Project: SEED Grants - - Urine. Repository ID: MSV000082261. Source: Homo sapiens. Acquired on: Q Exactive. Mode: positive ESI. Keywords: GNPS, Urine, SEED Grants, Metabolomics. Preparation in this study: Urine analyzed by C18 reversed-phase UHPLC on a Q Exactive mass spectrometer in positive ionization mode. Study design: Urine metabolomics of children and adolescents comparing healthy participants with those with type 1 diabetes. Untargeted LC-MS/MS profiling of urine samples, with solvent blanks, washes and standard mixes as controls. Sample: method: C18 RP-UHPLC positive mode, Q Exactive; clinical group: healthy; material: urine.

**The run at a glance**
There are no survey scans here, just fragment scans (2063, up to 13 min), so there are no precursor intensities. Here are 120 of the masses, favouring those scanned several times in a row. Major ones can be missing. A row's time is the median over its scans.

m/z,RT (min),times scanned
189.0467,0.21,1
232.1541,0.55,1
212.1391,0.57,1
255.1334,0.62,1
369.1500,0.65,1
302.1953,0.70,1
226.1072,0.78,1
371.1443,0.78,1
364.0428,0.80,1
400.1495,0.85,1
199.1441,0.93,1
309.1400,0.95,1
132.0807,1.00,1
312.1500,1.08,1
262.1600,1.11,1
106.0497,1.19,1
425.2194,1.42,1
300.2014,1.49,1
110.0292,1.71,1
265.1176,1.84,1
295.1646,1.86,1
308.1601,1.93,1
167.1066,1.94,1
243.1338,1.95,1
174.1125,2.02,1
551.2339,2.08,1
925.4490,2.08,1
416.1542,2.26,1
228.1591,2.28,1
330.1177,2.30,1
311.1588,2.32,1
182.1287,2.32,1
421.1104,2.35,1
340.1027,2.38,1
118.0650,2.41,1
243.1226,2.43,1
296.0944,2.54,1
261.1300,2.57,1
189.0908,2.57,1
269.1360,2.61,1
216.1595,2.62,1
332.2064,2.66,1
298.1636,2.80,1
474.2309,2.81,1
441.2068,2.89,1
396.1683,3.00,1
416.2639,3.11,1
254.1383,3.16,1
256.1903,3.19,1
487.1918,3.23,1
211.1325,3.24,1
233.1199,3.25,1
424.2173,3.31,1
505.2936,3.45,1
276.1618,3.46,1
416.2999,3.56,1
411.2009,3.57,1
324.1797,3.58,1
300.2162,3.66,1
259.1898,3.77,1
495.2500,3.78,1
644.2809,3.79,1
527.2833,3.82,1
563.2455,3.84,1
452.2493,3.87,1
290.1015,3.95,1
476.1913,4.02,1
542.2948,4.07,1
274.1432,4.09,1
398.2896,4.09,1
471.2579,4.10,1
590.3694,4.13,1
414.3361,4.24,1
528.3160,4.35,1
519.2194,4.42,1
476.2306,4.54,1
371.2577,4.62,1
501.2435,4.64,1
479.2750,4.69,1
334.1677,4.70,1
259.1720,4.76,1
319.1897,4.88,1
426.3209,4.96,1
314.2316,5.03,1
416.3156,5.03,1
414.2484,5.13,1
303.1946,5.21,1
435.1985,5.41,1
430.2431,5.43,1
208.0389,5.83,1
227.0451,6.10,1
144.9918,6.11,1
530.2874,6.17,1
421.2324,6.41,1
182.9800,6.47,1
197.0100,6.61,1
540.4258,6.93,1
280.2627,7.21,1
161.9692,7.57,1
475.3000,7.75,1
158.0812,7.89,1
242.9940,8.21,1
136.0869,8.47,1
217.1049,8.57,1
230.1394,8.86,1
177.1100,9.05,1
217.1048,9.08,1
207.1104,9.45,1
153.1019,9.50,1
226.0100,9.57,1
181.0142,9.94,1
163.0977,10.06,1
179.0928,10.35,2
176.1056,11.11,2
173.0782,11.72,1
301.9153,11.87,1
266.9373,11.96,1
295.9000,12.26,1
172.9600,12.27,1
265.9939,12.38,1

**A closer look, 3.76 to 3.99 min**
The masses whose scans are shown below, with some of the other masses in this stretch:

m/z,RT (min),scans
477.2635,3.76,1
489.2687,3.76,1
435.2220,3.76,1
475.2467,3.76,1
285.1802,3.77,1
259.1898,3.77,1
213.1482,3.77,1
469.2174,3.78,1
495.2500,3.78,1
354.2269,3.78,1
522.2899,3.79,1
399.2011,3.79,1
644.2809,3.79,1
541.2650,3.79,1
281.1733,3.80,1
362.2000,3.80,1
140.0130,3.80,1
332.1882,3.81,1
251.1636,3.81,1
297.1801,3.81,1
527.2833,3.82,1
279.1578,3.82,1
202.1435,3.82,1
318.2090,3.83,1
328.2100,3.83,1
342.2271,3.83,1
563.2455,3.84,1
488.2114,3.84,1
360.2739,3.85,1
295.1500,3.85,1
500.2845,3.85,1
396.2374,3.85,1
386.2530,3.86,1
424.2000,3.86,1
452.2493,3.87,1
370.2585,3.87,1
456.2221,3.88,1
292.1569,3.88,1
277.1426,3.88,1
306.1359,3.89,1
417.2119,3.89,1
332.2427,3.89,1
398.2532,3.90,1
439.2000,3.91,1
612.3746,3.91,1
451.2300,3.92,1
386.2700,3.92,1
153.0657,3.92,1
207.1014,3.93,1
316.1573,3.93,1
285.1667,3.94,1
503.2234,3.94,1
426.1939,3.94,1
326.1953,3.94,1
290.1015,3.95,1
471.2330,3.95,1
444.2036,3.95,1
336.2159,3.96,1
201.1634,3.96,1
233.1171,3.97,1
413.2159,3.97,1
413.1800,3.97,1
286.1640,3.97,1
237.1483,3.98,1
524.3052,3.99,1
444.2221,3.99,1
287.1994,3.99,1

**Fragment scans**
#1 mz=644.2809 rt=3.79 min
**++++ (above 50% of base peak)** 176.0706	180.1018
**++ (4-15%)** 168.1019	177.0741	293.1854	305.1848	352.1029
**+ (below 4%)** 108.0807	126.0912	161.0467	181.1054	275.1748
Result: Ranked ion formulas (unconfirmed): C32H42N3O11+, score 0.12. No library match.

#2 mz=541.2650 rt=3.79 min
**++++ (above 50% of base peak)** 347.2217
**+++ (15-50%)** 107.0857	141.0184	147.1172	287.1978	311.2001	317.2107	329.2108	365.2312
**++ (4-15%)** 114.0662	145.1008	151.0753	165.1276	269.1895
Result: Tentatively CC12CCC(OC3OC(C(=O)O)C(O)C(O)C3O)CC1CCC1C2C(=O)CC2(C)C1CCC2(O)C(=O)CO or a related isomer (C27H40O11, [M+H]+). Class: Steroids and steroid derivatives.
Ranked candidates for C27H40O11 [M+H]+:
- CC12CCC(OC3OC(C(=O)O)C(O)C(O)C3O)CC1CCC1C2C(=O)CC2(C)C1CCC2(O)C(=O)CO: 33%
- CC12CCC(O)CC1CCC1C2C(=O)CC2(C)C1CCC2(O)C(=O)COC1OC(C(=O)O)C(O)C(O)C1O: 23%
- not listed: 44%
Assigned peaks:
- 107.0857 C8H11+
- 141.0184 C6H5O4+
- 145.1008 C11H13+
- 147.1172 C11H15+
- 151.0753 C9H11O2+
- 165.1276 C11H17O+
- 269.1895 C19H25O+
- 311.2001 C21H27O2+
- 317.2107 C20H29O3+
- 329.2108 C21H29O3+
- 347.2217 C21H31O4+
- 365.2312 C21H33O5+

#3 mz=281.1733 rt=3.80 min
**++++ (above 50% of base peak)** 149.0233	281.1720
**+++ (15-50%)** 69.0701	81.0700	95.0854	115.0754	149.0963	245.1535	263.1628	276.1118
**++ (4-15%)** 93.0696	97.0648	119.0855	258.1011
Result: Precursor loses H2O to 263.1628, 2 H2O to 245.1535. Ranked ion formulas (unconfirmed): C16H25O4+, score 0.79. Assuming C16H25O4+: fragments: 245.1535 C16H21O2+, 149.0963 C10H13O+, 149.0233 C8H5O3+, 119.0855 C9H11+, 115.0754 C6H11O2+, 97.0648 C6H9O+, 95.0854 C7H11+, 93.0696 C7H9+, 81.0700 C6H9+, 69.0701 C5H9+. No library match. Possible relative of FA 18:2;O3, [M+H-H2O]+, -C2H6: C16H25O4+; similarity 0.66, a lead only.

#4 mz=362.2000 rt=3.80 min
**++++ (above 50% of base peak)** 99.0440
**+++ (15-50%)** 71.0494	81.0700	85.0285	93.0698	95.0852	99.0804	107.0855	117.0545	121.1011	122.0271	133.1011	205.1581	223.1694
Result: C17H32NO5S+; most likely C17H31NO5S as [M+H]+. No structure assigned.
Assigned peaks:
- 71.0494 C4H7O+
- 81.0700 C6H9+
- 85.0285 C4H5O2+
- 93.0698 C7H9+
- 95.0852 C7H11+
- 99.0440 C5H7O2+
- 99.0804 C6H11O+
- 107.0855 C8H11+
- 117.0545 C5H9O3+
- 121.1011 C9H13+
- 122.0271 C3H8NO2S+
- 133.1011 C10H13+
- 205.1581 C14H21O+
- 223.1694 C14H23O2+

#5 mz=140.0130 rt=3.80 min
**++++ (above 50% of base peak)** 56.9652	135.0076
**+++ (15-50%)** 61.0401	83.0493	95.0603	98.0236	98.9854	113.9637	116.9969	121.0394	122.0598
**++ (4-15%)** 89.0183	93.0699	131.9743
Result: Formula: undetermined. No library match.

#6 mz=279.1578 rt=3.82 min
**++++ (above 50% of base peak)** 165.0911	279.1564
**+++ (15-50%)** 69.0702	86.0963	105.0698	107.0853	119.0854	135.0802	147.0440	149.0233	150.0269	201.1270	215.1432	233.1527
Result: Precursor loses CH2O2 to 233.1527. Fragments with one fitting formula: 135.0802 C9H11O+, 119.0854 C9H11+, 107.0853 C8H11+, 105.0698 C8H9+, 86.0963 C5H12N+, 69.0702 C5H9+. Commonly read as 86.0963 (leucine or isoleucine immonium), though other structures fit. Formula: undetermined. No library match.

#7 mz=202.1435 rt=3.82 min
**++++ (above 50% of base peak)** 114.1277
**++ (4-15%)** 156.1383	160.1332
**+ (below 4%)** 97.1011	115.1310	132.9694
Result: [M+H]+ of C10H19NO3, probably N-Acetylaminooctanoic acid, CCCCCCC(NC(C)=O)C(=O)O. Class: Carboxylic acids and derivatives.
Ranked candidates for C10H19NO3 [M+H]+:
- N-Acetylaminooctanoic acid, CCCCCCC(NC(C)=O)C(=O)O: 73%
- not listed: 27%
Assigned peaks:
- 114.1277 C7H16N+ (loss of C3H4O3)
- 156.1383 C9H18NO+ (loss of CH2O2)
- 160.1332 C8H18NO2+ (loss of C2H2O)

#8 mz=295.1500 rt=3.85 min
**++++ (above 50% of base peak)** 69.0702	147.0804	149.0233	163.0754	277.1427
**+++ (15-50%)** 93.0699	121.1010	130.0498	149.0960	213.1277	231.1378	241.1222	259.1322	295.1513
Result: Ion formula probably C11H23N2O7+. The call may need more than this one scan.
Assigned peaks:
- 69.0702 C5H9+
- 93.0699 C7H9+
- 121.1010 C9H13+
- 130.0498 C5H8NO3+
- 147.0804 C10H11O+
- 149.0233 C8H5O3+
- 149.0960 C10H13O+
- 163.0754 C10H11O2+
- 295.1513 C11H23N2O7+ (precursor)

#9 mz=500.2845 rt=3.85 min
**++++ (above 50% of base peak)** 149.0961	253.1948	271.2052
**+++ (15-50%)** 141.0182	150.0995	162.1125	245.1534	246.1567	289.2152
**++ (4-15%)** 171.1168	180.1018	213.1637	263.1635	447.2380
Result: C25H42NO9+; most likely C25H38O9 as [M+NH4]+. No structure assigned. Class: Steroids and steroid derivatives.
Ranked candidates for C25H38O9 [M+NH4]+:
- 11-beta-hydroxyandrosterone-3-glucuronide, CC12CC(O)C3C(CCC4CC(OC5OC(C(=O)O)C(O)C(O)C5O)CCC43C)C1CCC2=O: 33%
- CC12CC(O)C3C(CCC4CC(OC(=O)C(O)C(O)C(O)C(O)C=O)CCC43C)C1CCC2=O: 4%
- CC12CCC3C(CCC4CC(OC5OC(C(=O)O)C(O)C(O)C5O)CC(O)C43C)C1CCC2=O: 4%
- not listed: 59%
Assigned peaks:
- 141.0182 C6H5O4+
- 149.0961 C10H13O+
- 162.1125 C7H16NO3+
- 171.1168 C13H15+
- 180.1018 C10H14NO2+
- 213.1637 C16H21+
- 245.1534 C16H21O2+
- 253.1948 C19H25+
- 263.1635 C16H23O3+
- 271.2052 C19H27O+
- 289.2152 C19H29O2+
- 447.2380 C25H35O7+ (loss of 2 H2O + NH3)

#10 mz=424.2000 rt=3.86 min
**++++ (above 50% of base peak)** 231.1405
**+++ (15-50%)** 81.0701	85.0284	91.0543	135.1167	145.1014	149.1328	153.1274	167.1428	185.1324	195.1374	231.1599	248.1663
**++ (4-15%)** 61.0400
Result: Fragments with one fitting formula: 167.1428 C11H19O+, 153.1274 C10H17O+, 149.1328 C11H17+, 145.1014 C11H13+, 135.1167 C10H15+, 91.0543 C7H7+, 85.0284 C4H5O2+, 81.0701 C6H9+. Commonly read as 91.0543 (benzyl or tropylium), though other structures fit. Formula: undetermined. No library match.

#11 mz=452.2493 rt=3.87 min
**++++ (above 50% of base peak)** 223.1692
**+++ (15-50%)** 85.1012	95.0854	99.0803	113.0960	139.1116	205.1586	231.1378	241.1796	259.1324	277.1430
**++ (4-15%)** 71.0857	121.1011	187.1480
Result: C20H38NO10+; most likely C20H34O10 as [M+NH4]+. No structure assigned.
Assigned peaks:
- 71.0857 C5H11+
- 85.1012 C6H13+
- 95.0854 C7H11+
- 99.0803 C6H11O+
- 113.0960 C7H13O+
- 121.1011 C9H13+
- 139.1116 C9H15O+
- 187.1480 C14H19+
- 205.1586 C14H21O+
- 223.1692 C14H23O2+
- 231.1378 C15H19O2+
- 241.1796 C14H25O3+

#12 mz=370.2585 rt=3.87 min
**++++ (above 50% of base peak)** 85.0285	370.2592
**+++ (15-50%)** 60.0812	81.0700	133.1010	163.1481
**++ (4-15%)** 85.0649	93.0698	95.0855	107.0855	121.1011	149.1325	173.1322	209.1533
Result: [M+H]+ of CAR 13:2;O, C20H35NO5 (rule-based lipid annotation). The places of the oxygens and of any double bond are not determined.
Assigned peaks:
- 60.0812 C3H10N+
- 81.0700 C6H9+
- 85.0285 C4H5O2+
- 85.0649 C5H9O+
- 93.0698 C7H9+
- 95.0855 C7H11+
- 107.0855 C8H11+
- 121.1011 C9H13+
- 133.1010 C10H13+
- 149.1325 C11H17+
- 163.1481 C12H19+
- 173.1322 C13H17+
- 209.1533 C13H21O2+
- 370.2592 C20H36NO5+ (precursor)

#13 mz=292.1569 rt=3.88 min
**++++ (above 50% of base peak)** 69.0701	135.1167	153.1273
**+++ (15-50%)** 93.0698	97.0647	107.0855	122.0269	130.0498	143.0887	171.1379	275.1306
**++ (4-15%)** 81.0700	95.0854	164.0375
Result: Ion formula C13H26NO4S+; adduct and structure open. Class: Carboxylic acids and derivatives.
Assigned peaks:
- 69.0701 C5H9+
- 81.0700 C6H9+
- 93.0698 C7H9+
- 95.0854 C7H11+
- 97.0647 C6H9O+
- 107.0855 C8H11+
- 122.0269 C3H8NO2S+
- 130.0498 C5H8NO3+
- 135.1167 C10H15+
- 143.0887 C8H15S+
- 153.1273 C10H17O+
- 164.0375 C5H10NO3S+
- 171.1379 C10H19O2+
- 275.1306 C13H23O4S+ (loss of NH3)

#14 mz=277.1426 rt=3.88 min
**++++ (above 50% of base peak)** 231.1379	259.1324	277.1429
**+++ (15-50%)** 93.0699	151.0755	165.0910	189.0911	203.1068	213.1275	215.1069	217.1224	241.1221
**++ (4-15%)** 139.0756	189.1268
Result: Ion formula C16H21O4+; adduct and structure open.
Assigned peaks:
- 93.0699 C7H9+
- 139.0756 C8H11O2+
- 151.0755 C9H11O2+
- 165.0910 C10H13O2+
- 189.0911 C12H13O2+ (loss of C4H8O2)
- 189.1268 C13H17O+ (loss of C3H4O3)
- 203.1068 C13H15O2+ (loss of C3H6O2)
- 213.1275 C15H17O+ (loss of CH2O2 + H2O)
- 215.1069 C14H15O2+ (loss of C2H6O2)
- 217.1224 C14H17O2+ (loss of C2H4O2)
- 231.1379 C15H19O2+ (loss of CH2O2)
- 241.1221 C16H17O2+ (loss of 2 H2O)
- 259.1324 C16H19O3+ (loss of H2O)
- 277.1429 C16H21O4+ (precursor)

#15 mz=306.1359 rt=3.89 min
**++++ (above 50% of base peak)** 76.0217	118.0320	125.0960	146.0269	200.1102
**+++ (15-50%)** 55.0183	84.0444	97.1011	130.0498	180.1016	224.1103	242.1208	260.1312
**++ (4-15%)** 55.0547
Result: C13H24NO5S+; most likely C13H23NO5S as [M+H]+. No structure assigned.
Assigned peaks:
- 55.0183 C3H3O+
- 55.0547 C4H7+
- 76.0217 C2H6NS+
- 84.0444 C4H6NO+
- 97.1011 C7H13+
- 118.0320 C4H8NOS+
- 125.0960 C8H13O+
- 130.0498 C5H8NO3+
- 146.0269 C5H8NO2S+
- 180.1016 C10H14NO2+
- 200.1102 C10H18NOS+
- 224.1103 C12H18NOS+
- 242.1208 C12H20NO2S+ (loss of CH2O2 + H2O)
- 260.1312 C12H22NO3S+ (loss of CH2O2)

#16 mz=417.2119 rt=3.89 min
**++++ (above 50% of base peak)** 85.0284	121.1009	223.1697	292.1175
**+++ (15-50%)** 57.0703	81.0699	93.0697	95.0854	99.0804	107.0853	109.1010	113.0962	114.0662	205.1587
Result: Ion formula probably C20H33O9+.
Assigned peaks:
- 57.0703 C4H9+
- 81.0699 C6H9+
- 85.0284 C4H5O2+
- 93.0697 C7H9+
- 95.0854 C7H11+
- 99.0804 C6H11O+
- 107.0853 C8H11+
- 109.1010 C8H13+
- 113.0962 C7H13O+
- 121.1009 C9H13+
- 205.1587 C14H21O+
- 223.1697 C14H23O2+

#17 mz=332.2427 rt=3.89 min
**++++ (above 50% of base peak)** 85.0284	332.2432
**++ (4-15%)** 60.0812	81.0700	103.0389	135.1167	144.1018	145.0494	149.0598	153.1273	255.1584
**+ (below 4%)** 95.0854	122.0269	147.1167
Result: acylcarnitine; CAR 10:0;O; C17H33NO5; [M+H]+.
Assigned peaks:
- 60.0812 C3H10N+
- 81.0700 C6H9+
- 85.0284 C4H5O2+
- 103.0389 C4H7O3+
- 135.1167 C10H15+
- 144.1018 C7H14NO2+
- 145.0494 C6H9O4+
- 149.0598 C9H9O2+
- 153.1273 C10H17O+
- 255.1584 C14H23O4+
- 332.2432 C17H34NO5+ (precursor)

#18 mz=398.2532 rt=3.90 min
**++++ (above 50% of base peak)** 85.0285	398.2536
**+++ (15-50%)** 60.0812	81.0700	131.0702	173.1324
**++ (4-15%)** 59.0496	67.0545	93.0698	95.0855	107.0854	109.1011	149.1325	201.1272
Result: CAR 14:3;O2, C21H35NO6, [M+H]+; acylcarnitine by its class-specific fragments. The places of the oxygens and of any double bond are not determined.
Assigned peaks:
- 59.0496 C3H7O+
- 60.0812 C3H10N+
- 67.0545 C5H7+
- 81.0700 C6H9+
- 85.0285 C4H5O2+
- 93.0698 C7H9+
- 95.0855 C7H11+
- 107.0854 C8H11+
- 109.1011 C8H13+
- 131.0702 C6H11O3+
- 149.1325 C11H17+
- 173.1324 C13H17+
- 201.1272 C14H17O+
- 398.2536 C21H36NO6+ (precursor)

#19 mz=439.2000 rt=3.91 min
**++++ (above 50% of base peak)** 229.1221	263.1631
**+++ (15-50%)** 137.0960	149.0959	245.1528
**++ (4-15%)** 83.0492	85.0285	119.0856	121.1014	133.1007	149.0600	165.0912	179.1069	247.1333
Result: Fragments with one fitting formula: 165.0912 C10H13O2+, 149.0959 C10H13O+, 137.0960 C9H13O+, 133.1007 C10H13+, 121.1014 C9H13+, 119.0856 C9H11+, 85.0285 C4H5O2+, 83.0492 C5H7O+. Ranked ion formulas (unconfirmed): C20H31N4O5S+, score 0.09. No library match.

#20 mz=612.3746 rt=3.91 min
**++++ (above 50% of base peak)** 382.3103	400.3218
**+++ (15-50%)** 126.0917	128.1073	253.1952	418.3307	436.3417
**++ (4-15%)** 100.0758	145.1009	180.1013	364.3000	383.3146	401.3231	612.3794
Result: C32H54NO10+; most likely C32H53NO10 as [M+H]+. No structure assigned.
Assigned peaks:
- 100.0758 C5H10NO+
- 126.0917 C7H12NO+
- 128.1073 C7H14NO+
- 145.1009 C11H13+
- 180.1013 C10H14NO2+
- 253.1952 C19H25+
- 382.3103 C26H40NO+
- 400.3218 C26H42NO2+
- 418.3307 C26H44NO3+
- 436.3417 C26H46NO4+
- 612.3794 C32H54NO10+ (precursor)

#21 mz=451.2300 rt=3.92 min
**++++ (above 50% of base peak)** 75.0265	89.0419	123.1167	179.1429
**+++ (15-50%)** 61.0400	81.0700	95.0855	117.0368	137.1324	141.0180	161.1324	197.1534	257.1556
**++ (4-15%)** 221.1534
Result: Fragments with one fitting formula: 161.1324 C12H17+, 137.1324 C10H17+, 123.1167 C9H15+, 95.0855 C7H11+, 81.0700 C6H9+. Formula: undetermined. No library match.

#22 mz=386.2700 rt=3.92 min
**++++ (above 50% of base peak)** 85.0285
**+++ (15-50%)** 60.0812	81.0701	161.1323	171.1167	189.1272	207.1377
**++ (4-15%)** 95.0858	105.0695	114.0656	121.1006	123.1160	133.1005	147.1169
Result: Ion formula probably C24H36NO3+. A better scan would help confirm this.
Assigned peaks:
- 60.0812 C3H10N+
- 81.0701 C6H9+
- 85.0285 C4H5O2+
- 95.0858 C7H11+
- 105.0695 C8H9+
- 121.1006 C9H13+
- 123.1160 C9H15+
- 133.1005 C10H13+
- 147.1169 C11H15+
- 161.1323 C12H17+
- 171.1167 C13H15+
- 189.1272 C13H17O+
- 207.1377 C13H19O2+

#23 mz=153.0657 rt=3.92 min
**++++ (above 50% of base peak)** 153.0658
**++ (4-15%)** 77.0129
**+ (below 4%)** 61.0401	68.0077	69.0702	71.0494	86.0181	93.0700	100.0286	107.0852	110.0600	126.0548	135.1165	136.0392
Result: [M+H]+ of C7H8N2O2, probably N1-Methyl-2-pyridone-5-carboxamide, Cn1cc(C(N)=O)ccc1=O.
Ranked candidates for C7H8N2O2 [M+H]+:
- N1-Methyl-2-pyridone-5-carboxamide, Cn1cc(C(N)=O)ccc1=O: 83%
- not listed: 17%
Assigned peaks:
- 69.0702 C5H9+ (loss of C2N2O2)
- 71.0494 C4H7O+ (loss of C3H2N2O)
- 77.0129 C4HN2+ (loss of C3H8O2)
- 110.0600 C6H8NO+ (loss of HNCO)
- 126.0548 C6H8NO2+ (loss of HCN)
- 136.0392 C7H6NO2+ (loss of NH3)
- 153.0658 C7H9N2O2+ (precursor)

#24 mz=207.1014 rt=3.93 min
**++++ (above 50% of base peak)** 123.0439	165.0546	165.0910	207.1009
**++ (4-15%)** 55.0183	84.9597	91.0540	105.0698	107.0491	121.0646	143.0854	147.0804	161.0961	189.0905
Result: Ion formula C12H15O3+; adduct and structure open.
Assigned peaks:
- 55.0183 C3H3O+
- 91.0540 C7H7+
- 105.0698 C8H9+
- 107.0491 C7H7O+
- 121.0646 C8H9O+ (loss of C4H6O2)
- 123.0439 C7H7O2+ (loss of C5H8O)
- 143.0854 C11H11+ (loss of CH2O2 + H2O)
- 147.0804 C10H11O+ (loss of C2H4O2)
- 161.0961 C11H13O+ (loss of CH2O2)
- 165.0546 C9H9O3+ (loss of C3H6)
- 165.0910 C10H13O2+ (loss of C2H2O)
- 189.0905 C12H13O2+ (loss of H2O)
- 207.1009 C12H15O3+ (precursor)

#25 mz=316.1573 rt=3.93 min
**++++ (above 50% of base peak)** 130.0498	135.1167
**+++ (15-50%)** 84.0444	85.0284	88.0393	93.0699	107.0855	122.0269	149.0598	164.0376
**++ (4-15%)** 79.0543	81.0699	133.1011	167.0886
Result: C15H26NO4S+; most likely C15H25NO4S as [M+H]+. No structure assigned. A better scan would help confirm this.
Assigned peaks:
- 79.0543 C6H7+
- 81.0699 C6H9+
- 84.0444 C4H6NO+
- 85.0284 C4H5O2+
- 88.0393 C3H6NO2+
- 93.0699 C7H9+
- 107.0855 C8H11+
- 122.0269 C3H8NO2S+
- 130.0498 C5H8NO3+
- 133.1011 C10H13+
- 135.1167 C10H15+
- 149.0598 C9H9O2+
- 164.0376 C5H10NO3S+
- 167.0886 C10H15S+

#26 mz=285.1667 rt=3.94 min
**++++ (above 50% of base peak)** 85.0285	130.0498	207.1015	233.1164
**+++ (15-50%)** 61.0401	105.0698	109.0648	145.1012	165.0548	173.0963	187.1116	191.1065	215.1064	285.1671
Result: Fragments with one fitting formula: 145.1012 C11H13+, 105.0698 C8H9+, 85.0285 C4H5O2+. Formula: undetermined. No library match.

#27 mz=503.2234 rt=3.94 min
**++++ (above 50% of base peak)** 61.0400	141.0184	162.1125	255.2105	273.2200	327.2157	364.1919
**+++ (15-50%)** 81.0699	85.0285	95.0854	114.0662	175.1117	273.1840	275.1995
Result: C25H36NaO9+; most likely C25H36O9 as [M+Na]+. No structure assigned. A better scan would help confirm this.
Assigned peaks:
- 81.0699 C6H9+
- 85.0285 C4H5O2+
- 95.0854 C7H11+
- 141.0184 C6H5O4+
- 175.1117 C12H15O+
- 255.2105 C19H27+
- 273.1840 C18H25O2+
- 275.1995 C18H27O2+
- 327.2157 C18H31O5+

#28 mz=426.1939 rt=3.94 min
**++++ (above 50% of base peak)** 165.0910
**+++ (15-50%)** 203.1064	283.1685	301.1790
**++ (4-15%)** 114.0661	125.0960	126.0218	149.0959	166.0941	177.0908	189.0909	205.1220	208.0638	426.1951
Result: C21H32NO6S+; most likely C21H31NO6S as [M+H]+. No structure assigned.
Assigned peaks:
- 125.0960 C8H13O+
- 126.0218 C2H8NO3S+
- 149.0959 C10H13O+
- 165.0910 C10H13O2+
- 177.0908 C11H13O2+
- 189.0909 C12H13O2+
- 203.1064 C13H15O2+
- 205.1220 C13H17O2+
- 208.0638 C7H14NO4S+
- 283.1685 C19H23O2+
- 301.1790 C19H25O3+
- 426.1951 C21H32NO6S+ (precursor)

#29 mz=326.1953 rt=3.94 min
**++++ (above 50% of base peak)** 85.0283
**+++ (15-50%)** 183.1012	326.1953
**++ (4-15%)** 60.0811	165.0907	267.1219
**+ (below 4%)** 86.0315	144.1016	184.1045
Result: CAR 10:3;O, C17H27NO5, [M+H]+; acylcarnitine by its class-specific fragments.
Assigned peaks:
- 60.0811 C3H10N+
- 85.0283 C4H5O2+
- 165.0907 C10H13O2+
- 183.1012 C10H15O3+
- 267.1219 C14H19O5+ (loss of C3H9N)
- 326.1953 C17H28NO5+ (precursor)

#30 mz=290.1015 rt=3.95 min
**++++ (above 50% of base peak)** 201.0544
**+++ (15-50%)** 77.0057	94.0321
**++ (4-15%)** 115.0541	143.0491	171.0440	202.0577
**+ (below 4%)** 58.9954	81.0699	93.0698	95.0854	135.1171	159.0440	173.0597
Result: Ion formula probably C15H16NO5+. Class: Carboxylic acids and derivatives.
Assigned peaks:
- 115.0541 C9H7+
- 143.0491 C10H7O+
- 171.0440 C11H7O2+
- 201.0544 C12H9O3+ (loss of C3H7NO2)

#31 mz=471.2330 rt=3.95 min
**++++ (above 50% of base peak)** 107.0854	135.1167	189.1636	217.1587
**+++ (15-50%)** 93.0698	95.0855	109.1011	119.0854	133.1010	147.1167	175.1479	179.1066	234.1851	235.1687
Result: Ranked ion formulas (unconfirmed): C22H35N2O9+, score 0.66. Assuming C22H35N2O9+: fragment formulas: 235.1687 C15H23O2+, 234.1851 C15H24NO+, 217.1587 C15H21O+, 189.1636 C14H21+, 179.1066 C11H15O2+, 175.1479 C13H19+, 147.1167 C11H15+, 135.1167 C10H15+, 133.1010 C10H13+, 119.0854 C9H11+, 109.1011 C8H13+, 107.0854 C8H11+, 95.0855 C7H11+, 93.0698 C7H9+. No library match.

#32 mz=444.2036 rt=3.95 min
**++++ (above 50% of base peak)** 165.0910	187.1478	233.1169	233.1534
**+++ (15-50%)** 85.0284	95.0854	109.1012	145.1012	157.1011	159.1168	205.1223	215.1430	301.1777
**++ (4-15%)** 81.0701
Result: Ion formula probably C21H34NO7S+. Another ion of the same compound would help confirm this.
Assigned peaks:
- 81.0701 C6H9+
- 85.0284 C4H5O2+
- 95.0854 C7H11+
- 109.1012 C8H13+
- 145.1012 C11H13+
- 157.1011 C12H13+
- 159.1168 C12H15+
- 165.0910 C10H13O2+
- 187.1478 C14H19+
- 205.1223 C13H17O2+
- 215.1430 C15H19O+
- 233.1169 C14H17O3+
- 233.1534 C15H21O2+

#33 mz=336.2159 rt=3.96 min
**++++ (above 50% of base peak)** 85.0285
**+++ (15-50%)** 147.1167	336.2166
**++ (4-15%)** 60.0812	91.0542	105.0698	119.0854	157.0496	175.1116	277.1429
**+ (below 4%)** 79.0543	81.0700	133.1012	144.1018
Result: Ion formula C19H30NO4+; adduct and structure open. Class: Fatty Acyls.
Assigned peaks:
- 60.0812 C3H10N+
- 85.0285 C4H5O2+
- 91.0542 C7H7+
- 105.0698 C8H9+
- 119.0854 C9H11+
- 147.1167 C11H15+
- 157.0496 C7H9O4+
- 175.1116 C12H15O+
- 277.1429 C16H21O4+ (loss of C3H9N)
- 336.2166 C19H30NO4+ (precursor)

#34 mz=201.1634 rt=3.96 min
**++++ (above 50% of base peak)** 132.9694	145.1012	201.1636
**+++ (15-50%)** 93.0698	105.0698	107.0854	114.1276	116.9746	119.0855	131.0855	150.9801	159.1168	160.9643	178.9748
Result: Ion formula C15H21+; adduct and structure open.
Assigned peaks:
- 93.0698 C7H9+
- 105.0698 C8H9+ (loss of C7H12)
- 107.0854 C8H11+ (loss of C7H10)
- 119.0855 C9H11+ (loss of C6H10)
- 131.0855 C10H11+ (loss of C5H10)
- 145.1012 C11H13+ (loss of C4H8)
- 159.1168 C12H15+ (loss of C3H6)
- 201.1636 C15H21+ (precursor)

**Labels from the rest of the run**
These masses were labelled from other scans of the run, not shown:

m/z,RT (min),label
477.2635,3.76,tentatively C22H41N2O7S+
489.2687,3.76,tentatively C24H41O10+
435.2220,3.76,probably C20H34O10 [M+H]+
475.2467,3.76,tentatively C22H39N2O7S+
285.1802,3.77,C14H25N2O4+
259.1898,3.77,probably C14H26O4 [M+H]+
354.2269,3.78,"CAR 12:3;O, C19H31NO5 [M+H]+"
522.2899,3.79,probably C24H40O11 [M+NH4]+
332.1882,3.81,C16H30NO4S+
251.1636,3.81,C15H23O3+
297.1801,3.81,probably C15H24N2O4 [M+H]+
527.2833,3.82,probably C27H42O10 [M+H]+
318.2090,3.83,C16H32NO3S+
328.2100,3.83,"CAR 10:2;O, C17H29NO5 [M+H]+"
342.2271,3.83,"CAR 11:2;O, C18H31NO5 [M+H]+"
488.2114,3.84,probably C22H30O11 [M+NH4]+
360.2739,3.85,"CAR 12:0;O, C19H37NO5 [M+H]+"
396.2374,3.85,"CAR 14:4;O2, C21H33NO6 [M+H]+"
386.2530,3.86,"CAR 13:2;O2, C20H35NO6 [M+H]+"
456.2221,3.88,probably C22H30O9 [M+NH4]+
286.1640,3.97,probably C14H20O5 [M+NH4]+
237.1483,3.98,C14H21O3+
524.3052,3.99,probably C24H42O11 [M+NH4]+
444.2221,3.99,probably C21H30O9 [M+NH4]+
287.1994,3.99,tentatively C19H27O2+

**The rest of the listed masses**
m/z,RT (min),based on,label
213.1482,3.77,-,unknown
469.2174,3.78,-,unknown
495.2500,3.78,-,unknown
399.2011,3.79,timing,probably [M+H-2H2O]+ of the molecule that gives 452.2493 (C20H34O10)
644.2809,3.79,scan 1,unknown
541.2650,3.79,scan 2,"tentatively CC12CCC(OC3OC(C(=O)O)C(O)C(O)C3O)CC1CCC1C2C(=O)CC2(C)C1CCC2(O)C(=O)CO or an isomer, C27H40O11 [M+H]+"
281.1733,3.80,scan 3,unknown
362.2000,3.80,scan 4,probably C17H31NO5S [M+H]+
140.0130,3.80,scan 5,unknown
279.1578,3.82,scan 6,unknown
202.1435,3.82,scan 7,"likely N-Acetylaminooctanoic acid, C10H19NO3 [M+H]+"
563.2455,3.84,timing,probably [M+Na]+ of the molecule that gives 541.2650 (C27H40O11)
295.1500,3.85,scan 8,tentatively C11H23N2O7+
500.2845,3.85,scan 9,probably C25H38O9 [M+NH4]+
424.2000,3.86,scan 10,unknown
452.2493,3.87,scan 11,probably C20H34O10 [M+NH4]+
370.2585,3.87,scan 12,"CAR 13:2;O, C20H35NO5 [M+H]+"
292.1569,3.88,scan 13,C13H26NO4S+
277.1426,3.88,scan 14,C16H21O4+
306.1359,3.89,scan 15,probably C13H23NO5S [M+H]+
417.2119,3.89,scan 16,tentatively C20H33O9+
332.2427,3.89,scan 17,"CAR 10:0;O, C17H33NO5 [M+H]+"
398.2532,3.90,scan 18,"CAR 14:3;O2, C21H35NO6 [M+H]+"
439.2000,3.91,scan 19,unknown
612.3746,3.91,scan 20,probably C32H53NO10 [M+H]+
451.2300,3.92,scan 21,unknown
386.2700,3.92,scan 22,tentatively C24H36NO3+
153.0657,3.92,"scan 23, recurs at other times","likely N1-Methyl-2-pyridone-5-carboxamide, C7H8N2O2 [M+H]+ (perhaps background, or a peak's tail)"
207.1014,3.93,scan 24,C12H15O3+
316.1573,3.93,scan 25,probably C15H25NO4S [M+H]+
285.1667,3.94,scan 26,unknown
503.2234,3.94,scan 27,probably C25H36O9 [M+Na]+
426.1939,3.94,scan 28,probably C21H31NO6S [M+H]+
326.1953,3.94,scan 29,"CAR 10:3;O, C17H27NO5 [M+H]+"
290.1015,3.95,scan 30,tentatively C15H16NO5+
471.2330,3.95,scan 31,unknown
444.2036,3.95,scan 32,tentatively C21H34NO7S+
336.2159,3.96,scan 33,C19H30NO4+
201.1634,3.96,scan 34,C15H21+
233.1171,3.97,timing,probably [M+H-2H2O]+ of the molecule that gives 286.1640 (C14H20O5)
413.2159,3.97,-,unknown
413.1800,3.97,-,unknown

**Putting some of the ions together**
- At 3.79 min, 2 masses probably come from one molecule, tentatively CC12CCC(OC3OC(C(=O)O)C(O)C(O)C3O)CC1CCC1C2C(=O)CC2(C)C1CCC2(O)C(=O)CO or an isomer (C27H40O11): 541.2650 [M+H]+ and 563.2455 [M+Na]+.
- At 3.87 min, 2 masses probably come from one molecule, C20H34O10: 452.2493 [M+NH4]+ and 399.2011 [M+H-2H2O]+.
- At 3.97 min, 2 masses probably come from one molecule, C14H20O5: 286.1640 [M+NH4]+ and 233.1171 [M+H-2H2O]+.